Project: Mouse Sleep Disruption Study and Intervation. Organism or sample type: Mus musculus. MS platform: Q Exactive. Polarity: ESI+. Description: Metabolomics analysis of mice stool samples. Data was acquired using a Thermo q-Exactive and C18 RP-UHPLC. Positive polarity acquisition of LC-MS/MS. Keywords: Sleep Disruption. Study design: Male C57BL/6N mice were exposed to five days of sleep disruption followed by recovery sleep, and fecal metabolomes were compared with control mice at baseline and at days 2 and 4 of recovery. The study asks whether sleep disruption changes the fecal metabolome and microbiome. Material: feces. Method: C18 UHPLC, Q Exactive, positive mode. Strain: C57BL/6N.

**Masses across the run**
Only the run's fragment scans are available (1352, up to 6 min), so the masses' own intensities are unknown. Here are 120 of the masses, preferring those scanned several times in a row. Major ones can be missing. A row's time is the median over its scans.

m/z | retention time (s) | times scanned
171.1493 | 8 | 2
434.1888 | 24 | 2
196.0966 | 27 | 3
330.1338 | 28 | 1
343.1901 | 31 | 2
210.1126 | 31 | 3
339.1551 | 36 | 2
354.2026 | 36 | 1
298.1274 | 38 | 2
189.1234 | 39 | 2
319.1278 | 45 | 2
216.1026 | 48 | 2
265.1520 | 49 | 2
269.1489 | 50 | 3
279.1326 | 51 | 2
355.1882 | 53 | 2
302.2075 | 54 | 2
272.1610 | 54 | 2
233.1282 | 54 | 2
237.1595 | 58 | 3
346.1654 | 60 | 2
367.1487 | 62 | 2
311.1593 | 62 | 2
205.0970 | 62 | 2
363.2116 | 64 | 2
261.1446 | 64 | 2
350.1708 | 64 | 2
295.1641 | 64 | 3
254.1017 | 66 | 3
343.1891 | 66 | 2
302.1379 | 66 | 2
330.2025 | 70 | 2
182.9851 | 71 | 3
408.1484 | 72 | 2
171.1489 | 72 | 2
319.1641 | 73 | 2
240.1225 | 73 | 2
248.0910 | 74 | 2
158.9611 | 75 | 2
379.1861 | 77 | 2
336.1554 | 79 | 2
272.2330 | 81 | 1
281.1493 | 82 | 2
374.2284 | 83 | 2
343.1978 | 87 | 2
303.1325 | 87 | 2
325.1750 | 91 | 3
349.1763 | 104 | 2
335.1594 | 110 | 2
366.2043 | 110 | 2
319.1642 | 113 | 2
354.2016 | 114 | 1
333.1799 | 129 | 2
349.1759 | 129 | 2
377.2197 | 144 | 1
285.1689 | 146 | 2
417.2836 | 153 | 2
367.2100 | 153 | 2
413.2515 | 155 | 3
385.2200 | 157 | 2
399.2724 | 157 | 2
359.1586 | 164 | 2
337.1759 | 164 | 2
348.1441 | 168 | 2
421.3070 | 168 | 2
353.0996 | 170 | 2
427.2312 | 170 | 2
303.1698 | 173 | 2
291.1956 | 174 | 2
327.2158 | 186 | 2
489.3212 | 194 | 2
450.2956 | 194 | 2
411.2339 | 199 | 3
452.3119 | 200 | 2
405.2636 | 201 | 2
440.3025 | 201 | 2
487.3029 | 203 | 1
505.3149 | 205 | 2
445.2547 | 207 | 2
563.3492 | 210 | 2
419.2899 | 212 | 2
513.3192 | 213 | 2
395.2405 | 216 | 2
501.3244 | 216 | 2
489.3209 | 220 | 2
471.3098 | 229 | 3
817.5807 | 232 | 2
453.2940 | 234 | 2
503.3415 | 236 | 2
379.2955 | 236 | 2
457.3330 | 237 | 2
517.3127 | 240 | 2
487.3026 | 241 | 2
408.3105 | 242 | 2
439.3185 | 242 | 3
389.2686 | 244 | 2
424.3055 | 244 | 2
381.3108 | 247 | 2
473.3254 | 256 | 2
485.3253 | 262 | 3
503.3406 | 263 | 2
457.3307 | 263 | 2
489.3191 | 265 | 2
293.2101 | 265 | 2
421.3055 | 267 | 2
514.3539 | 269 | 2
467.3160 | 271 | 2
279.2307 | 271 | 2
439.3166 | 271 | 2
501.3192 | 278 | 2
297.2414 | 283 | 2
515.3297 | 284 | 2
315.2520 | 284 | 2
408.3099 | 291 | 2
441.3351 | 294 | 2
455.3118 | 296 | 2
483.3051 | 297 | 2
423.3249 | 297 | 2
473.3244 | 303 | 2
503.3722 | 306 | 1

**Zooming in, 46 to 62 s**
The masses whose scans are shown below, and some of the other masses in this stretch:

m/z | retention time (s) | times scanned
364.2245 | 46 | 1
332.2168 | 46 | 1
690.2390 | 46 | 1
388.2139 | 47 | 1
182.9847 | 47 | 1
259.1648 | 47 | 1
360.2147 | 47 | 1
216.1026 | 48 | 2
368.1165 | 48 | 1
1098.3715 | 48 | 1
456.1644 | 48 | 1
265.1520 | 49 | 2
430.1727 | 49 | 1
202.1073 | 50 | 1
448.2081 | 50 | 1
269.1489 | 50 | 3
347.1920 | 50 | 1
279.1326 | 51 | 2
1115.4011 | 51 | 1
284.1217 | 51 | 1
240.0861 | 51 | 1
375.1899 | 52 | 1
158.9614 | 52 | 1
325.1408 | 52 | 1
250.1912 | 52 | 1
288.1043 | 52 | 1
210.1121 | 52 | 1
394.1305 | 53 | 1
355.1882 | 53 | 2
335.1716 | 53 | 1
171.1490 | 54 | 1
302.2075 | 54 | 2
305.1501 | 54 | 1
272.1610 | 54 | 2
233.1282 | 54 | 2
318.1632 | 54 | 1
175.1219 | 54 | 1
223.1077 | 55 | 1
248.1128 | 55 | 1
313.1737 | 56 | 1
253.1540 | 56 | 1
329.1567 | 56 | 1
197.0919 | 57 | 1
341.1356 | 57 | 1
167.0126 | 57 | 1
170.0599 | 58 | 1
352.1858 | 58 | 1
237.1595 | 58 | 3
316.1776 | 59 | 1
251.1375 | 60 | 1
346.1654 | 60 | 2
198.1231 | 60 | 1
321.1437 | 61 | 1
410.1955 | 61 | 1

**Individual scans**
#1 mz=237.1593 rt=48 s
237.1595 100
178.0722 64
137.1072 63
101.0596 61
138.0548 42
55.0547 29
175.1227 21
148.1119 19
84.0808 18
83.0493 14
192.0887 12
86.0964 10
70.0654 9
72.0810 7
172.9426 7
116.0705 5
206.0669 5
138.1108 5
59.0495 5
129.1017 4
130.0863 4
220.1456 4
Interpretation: Ion C13H21N2O2+, likely [M+H]+ of C13H20N2O2; structure open. A better scan would help confirm this. Confidence 0.74.
Chance of each structure for C13H20N2O2 [M+H]+: N-(4-aminobutyl)-3-(4-hydroxyphenyl)propanimidic acid, NCCCCNC(=O)CCc1ccc(O)cc1 (18%) | N-(4-aminobutyl)-3-(2-hydroxyphenyl)propanamide, NCCCCNC(=O)CCc1ccccc1O (10%) | other (72%)

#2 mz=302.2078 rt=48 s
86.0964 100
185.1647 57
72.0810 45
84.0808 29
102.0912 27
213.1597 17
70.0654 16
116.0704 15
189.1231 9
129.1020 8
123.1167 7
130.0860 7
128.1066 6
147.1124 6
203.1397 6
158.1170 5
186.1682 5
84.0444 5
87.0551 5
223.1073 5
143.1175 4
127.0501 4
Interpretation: Ion C14H28N3O4+, likely [M+H]+ of C14H27N3O4; structure open. Confidence 0.97. Class: Polypeptides.
Chance of each structure for C14H27N3O4 [M+H]+: Ile-Val-Ala, CCC(C)C(N)C(=O)NC(C(=O)NC(C)C(=O)O)C(C)C (6%) | Val-Ile-Ala, CCC(C)C(NC(=O)C(N)C(C)C)C(=O)NC(C)C(=O)O (4%) | other (90%)

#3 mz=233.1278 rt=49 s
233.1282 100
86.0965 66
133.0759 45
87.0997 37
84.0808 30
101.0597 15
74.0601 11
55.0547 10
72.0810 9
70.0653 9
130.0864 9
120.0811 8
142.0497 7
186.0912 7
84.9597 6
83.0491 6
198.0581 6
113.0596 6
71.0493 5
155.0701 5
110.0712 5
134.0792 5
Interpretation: Ion C13H17N2O2+, likely [M+H]+ of C13H16N2O2; structure open. Confidence 0.71.

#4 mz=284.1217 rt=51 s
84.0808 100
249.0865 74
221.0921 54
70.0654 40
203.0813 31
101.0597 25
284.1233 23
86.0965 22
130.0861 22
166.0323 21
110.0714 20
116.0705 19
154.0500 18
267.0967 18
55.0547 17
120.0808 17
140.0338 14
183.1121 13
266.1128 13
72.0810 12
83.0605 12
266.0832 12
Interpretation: The ion is C12H18N3O5+. Confidence 0.95. Class: Carboxylic acids and derivatives.

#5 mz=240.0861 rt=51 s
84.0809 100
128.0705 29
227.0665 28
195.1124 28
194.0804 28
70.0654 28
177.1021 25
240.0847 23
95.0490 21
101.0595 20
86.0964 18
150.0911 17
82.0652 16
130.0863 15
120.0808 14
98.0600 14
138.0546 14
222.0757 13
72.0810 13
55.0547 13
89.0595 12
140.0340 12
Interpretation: Ion C11H14NO5+, likely [M+H]+ of C11H13NO5; structure open. Confidence 0.91.

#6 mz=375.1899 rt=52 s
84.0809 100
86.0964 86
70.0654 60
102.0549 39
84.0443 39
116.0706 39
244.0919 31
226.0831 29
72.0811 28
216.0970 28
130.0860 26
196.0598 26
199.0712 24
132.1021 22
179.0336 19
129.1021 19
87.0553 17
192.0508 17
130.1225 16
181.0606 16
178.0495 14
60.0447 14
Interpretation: Ion C15H27N4O7+, likely [M+H]+ of C15H26N4O7; structure open. Confidence 0.90.

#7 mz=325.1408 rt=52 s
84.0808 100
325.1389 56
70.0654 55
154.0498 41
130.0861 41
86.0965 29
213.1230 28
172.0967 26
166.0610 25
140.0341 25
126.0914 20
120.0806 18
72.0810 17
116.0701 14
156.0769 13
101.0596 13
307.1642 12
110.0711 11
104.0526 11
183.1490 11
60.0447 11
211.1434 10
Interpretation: Low-mass fragments fit 140.0341 C6H6NO3+, 86.0965 C5H12N+, 84.0808 C5H10N+, 72.0810 C4H10N+, 70.0654 C4H8N+.

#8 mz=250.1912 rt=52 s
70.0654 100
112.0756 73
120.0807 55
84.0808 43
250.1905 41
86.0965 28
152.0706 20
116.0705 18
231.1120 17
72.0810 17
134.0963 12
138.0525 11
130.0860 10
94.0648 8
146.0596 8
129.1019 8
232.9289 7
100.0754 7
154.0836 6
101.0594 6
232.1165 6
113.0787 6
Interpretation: Best ion formula, uncertain: C14H24N3O+. Confidence 0.82.

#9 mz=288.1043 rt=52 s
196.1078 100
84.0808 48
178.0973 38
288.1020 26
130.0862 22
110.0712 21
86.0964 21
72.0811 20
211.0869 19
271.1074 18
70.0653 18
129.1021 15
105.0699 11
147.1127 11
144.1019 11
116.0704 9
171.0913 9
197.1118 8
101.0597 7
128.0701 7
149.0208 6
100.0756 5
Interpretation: Low-mass fragments fit 105.0699 C8H9+, 86.0964 C5H12N+, 84.0808 C5H10N+, 72.0811 C4H10N+, 70.0653 C4H8N+. Ranked ion formulas (unconfirmed): C10H19NNaO7+ 0.11.

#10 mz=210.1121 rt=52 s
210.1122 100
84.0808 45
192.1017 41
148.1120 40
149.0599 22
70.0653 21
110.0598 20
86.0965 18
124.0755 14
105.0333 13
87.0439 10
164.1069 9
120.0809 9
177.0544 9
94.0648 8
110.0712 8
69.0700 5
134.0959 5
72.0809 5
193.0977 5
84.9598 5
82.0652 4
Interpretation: The ion is C11H16NO3+. Confidence 0.99.

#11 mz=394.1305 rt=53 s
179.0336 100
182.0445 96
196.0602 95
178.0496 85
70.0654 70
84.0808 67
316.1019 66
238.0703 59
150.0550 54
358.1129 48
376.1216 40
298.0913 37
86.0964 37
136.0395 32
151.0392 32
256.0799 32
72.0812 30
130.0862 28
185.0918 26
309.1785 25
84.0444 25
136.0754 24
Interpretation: Ion C15H24NO11+, likely [M+H]+ of C15H23NO11; structure open. Confidence 0.97.
Chance of each structure for C15H23NO11 [M+H]+: CC(=O)NC1C(O)CC(O)(C(=O)O)OC1C(OC(C)=O)C(O)COC(C)=O (24%) | CC(=O)NC1C(O)CC(O)(C(=O)O)OC1C(O)C(COC(C)=O)OC(C)=O (7%) | CC(=O)NC(C(O)CC(=O)C(=O)O)C(O)C(OC(C)=O)C(O)COC(C)=O (4%) | other (65%)

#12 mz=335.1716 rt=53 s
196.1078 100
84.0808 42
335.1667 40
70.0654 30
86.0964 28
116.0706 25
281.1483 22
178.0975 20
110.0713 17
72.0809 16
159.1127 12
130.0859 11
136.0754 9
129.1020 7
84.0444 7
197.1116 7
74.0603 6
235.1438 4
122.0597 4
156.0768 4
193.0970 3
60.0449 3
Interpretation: Low-mass fragments fit 116.0706 C5H10NO2+, 86.0964 C5H12N+, 84.0808 C5H10N+, 72.0809 C4H10N+, 70.0654 C4H8N+. Ranked ion formulas (unconfirmed): C16H23N4O4+ 0.17.

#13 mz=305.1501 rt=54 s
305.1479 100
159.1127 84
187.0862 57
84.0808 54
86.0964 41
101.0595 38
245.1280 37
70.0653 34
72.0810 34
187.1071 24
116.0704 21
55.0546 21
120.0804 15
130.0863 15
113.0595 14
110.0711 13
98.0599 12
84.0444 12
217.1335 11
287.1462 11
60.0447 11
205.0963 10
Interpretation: Losses from the precursor: C2H4O2 to 245.1280. Best ion formula, uncertain: C16H21N2O4+. A better scan would help confirm this. Confidence 0.63.

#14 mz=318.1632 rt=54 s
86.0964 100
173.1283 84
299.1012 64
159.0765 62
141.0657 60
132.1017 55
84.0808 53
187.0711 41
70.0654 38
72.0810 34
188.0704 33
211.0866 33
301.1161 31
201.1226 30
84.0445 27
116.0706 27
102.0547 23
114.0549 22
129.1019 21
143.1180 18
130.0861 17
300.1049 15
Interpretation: Ion C13H24N3O6+, likely [M+H]+ of C13H23N3O6; structure open. Confidence 0.96.

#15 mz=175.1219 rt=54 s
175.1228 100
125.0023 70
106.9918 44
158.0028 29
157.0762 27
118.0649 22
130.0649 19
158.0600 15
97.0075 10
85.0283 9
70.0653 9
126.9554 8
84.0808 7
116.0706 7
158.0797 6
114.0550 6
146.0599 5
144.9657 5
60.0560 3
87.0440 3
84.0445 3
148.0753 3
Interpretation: Losses from the precursor: C2H7N to 130.0649. Low-mass fragments fit 130.0649 C9H8N+, 118.0649 C8H8N+, 116.0706 C5H10NO2+, 84.0808 C5H10N+, 70.0653 C4H8N+.

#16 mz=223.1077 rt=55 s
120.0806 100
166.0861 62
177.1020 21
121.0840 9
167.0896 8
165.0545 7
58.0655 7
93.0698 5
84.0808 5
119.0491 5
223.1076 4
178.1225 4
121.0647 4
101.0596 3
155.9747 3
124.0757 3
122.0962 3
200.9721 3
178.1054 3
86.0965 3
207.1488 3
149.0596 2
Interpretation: Putatively Glycyl-L-phenylalanine (C11H14N2O3, [M+H]+): NCC(=O)NC(Cc1ccccc1)C(=O)O. (Carboxylic acids and derivatives)

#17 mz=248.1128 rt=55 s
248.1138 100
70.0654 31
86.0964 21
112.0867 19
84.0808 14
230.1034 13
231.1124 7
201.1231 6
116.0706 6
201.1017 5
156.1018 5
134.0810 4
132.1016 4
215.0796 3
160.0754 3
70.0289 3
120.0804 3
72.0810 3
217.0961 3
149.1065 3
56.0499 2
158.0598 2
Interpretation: Losses from the precursor: H2O to 230.1034. Best ion formula, uncertain: C11H14N5O2+. A better scan would help confirm this. Confidence 0.71.

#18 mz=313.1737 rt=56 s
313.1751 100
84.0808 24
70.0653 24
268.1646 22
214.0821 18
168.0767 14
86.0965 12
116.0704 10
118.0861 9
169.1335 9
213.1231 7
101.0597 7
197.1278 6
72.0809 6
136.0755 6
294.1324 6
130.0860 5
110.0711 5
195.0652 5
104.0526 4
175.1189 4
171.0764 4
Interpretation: Low-mass fragments fit 118.0861 C5H12NO2+, 116.0704 C5H10NO2+, 86.0965 C5H12N+, 84.0808 C5H10N+, 70.0653 C4H8N+. Ranked ion formulas (unconfirmed): C15H25N2O5+ 0.11.

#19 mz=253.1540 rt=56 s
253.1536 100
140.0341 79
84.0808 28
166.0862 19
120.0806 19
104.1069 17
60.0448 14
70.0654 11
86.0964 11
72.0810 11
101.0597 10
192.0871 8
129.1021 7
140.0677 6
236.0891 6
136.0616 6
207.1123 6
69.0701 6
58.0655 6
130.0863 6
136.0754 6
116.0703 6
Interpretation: Best ion formula, uncertain: C13H21N2O3+. This ion alone may not settle the call. Confidence 0.72.

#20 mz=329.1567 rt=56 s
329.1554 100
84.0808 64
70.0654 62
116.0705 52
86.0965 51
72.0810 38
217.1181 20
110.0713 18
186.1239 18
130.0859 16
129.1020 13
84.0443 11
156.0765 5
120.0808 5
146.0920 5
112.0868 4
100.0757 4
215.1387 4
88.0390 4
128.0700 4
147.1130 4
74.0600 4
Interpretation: Low-mass fragments fit 116.0705 C5H10NO2+, 86.0965 C5H12N+, 84.0808 C5H10N+, 72.0810 C4H10N+, 70.0654 C4H8N+.

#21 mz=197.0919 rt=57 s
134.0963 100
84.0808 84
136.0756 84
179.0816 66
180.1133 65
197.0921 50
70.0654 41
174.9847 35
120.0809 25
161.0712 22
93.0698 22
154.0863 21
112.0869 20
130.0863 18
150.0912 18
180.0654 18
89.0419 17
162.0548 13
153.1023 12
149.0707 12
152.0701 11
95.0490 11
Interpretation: Losses from the precursor: NH3 to 180.0654, H2O to 179.0816, 2 H2O to 161.0712, HNCO to 154.0863. Ion C9H13N2O3+, likely [M+H]+ of C9H12N2O3; structure open. Confidence 0.78.

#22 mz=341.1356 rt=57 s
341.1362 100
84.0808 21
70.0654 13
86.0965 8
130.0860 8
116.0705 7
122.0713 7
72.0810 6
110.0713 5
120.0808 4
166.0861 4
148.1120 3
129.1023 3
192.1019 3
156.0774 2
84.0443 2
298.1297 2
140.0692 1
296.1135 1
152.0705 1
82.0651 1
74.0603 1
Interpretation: Low-mass fragments fit 116.0705 C5H10NO2+, 86.0965 C5H12N+, 84.0808 C5H10N+, 72.0810 C4H10N+, 70.0654 C4H8N+.

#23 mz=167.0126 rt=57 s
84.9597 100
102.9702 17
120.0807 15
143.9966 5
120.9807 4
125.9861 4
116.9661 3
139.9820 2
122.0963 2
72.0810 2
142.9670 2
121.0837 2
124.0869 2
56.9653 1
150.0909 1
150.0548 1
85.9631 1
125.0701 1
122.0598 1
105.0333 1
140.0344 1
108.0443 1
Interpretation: Reads as calcium adduct ion (CaC5H7N2O2+). Confidence 0.86.

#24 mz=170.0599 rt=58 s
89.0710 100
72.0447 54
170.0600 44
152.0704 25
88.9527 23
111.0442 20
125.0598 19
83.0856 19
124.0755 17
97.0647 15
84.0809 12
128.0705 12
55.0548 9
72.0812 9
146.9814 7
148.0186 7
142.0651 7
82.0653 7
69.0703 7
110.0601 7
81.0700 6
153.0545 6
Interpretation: Best ion formula, uncertain: C11H8NO+. Possibly formed in the source. Much of the strong signal is not assigned to this ion.

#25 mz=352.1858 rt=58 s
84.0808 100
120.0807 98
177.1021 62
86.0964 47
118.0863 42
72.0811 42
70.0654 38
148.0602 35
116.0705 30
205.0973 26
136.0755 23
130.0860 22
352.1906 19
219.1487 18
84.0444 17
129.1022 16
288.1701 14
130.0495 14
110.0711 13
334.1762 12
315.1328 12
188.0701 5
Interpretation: Losses from the precursor: H2O to 334.1762, CH2O2 + H2O to 288.1701. Best ion formula, uncertain: C17H26N3O5+. Confidence 0.59.

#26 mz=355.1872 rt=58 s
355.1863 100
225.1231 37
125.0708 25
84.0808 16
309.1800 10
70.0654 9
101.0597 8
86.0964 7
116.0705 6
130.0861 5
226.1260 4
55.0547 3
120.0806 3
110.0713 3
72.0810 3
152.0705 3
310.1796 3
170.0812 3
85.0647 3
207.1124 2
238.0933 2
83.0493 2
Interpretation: Best ion formula, uncertain: C17H27N2O6+. Confidence 0.83.
Chance of each structure for C17H26N2O6 [M+H]+: CC(C)(CO)C(O)C(=O)NCCC(=O)NCCc1ccc(O)c(O)c1 (7%) | CC(C)CC1C(=O)N2CCCC2C2(O)OC(C(=O)O)(C(C)C)C(=O)N12 (3%) | other (90%)

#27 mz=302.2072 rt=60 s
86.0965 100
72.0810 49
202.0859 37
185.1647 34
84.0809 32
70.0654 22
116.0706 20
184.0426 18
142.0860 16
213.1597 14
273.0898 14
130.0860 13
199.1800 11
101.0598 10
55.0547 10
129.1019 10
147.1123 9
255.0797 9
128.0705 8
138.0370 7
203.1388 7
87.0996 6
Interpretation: Ion C14H28N3O4+, likely [M+H]+ of C14H27N3O4; structure open. Confidence 0.91.

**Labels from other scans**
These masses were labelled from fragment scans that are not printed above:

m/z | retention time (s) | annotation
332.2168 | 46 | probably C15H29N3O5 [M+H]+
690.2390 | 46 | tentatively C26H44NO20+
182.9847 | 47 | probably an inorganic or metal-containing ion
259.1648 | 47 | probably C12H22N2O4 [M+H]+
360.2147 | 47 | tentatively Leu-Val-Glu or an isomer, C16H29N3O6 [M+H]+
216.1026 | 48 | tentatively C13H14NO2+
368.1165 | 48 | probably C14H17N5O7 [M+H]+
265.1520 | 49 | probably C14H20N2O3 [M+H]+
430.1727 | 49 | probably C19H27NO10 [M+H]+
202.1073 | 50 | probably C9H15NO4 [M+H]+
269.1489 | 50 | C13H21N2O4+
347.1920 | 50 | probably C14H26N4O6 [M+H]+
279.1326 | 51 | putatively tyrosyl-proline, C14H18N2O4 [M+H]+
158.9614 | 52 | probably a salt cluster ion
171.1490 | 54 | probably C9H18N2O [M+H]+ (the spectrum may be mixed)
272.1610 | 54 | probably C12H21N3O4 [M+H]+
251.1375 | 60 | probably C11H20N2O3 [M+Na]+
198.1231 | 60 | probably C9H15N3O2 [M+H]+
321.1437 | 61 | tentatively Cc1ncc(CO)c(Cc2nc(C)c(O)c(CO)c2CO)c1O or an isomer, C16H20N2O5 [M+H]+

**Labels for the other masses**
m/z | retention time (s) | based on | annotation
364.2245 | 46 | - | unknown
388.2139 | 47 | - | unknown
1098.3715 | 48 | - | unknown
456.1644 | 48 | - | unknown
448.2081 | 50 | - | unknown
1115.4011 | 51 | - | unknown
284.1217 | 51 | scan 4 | C12H18N3O5+
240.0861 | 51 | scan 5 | probably C11H13NO5 [M+H]+
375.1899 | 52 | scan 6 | probably C15H26N4O7 [M+H]+
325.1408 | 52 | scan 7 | unknown
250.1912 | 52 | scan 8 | tentatively C14H24N3O+
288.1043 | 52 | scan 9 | unknown
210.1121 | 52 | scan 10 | C11H16NO3+
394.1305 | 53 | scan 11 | probably C15H23NO11 [M+H]+
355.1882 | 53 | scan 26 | tentatively C17H27N2O6+
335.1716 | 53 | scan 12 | unknown
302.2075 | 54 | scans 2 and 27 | probably C14H27N3O4 [M+H]+
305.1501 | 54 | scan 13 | tentatively C16H21N2O4+
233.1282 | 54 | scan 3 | probably C13H16N2O2 [M+H]+
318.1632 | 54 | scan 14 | probably C13H23N3O6 [M+H]+
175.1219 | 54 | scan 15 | unknown
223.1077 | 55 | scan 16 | putatively Glycyl-L-phenylalanine, C11H14N2O3 [M+H]+
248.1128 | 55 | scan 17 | tentatively C11H14N5O2+
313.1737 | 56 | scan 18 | unknown
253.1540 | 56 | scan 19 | tentatively C13H21N2O3+
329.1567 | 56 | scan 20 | unknown
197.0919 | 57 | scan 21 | probably C9H12N2O3 [M+H]+
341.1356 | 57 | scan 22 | unknown
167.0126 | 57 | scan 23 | probably a calcium adduct ion
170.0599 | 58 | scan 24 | tentatively C11H8NO+ (the spectrum may be mixed)
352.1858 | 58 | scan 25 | tentatively C17H26N3O5+
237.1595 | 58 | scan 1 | probably C13H20N2O2 [M+H]+
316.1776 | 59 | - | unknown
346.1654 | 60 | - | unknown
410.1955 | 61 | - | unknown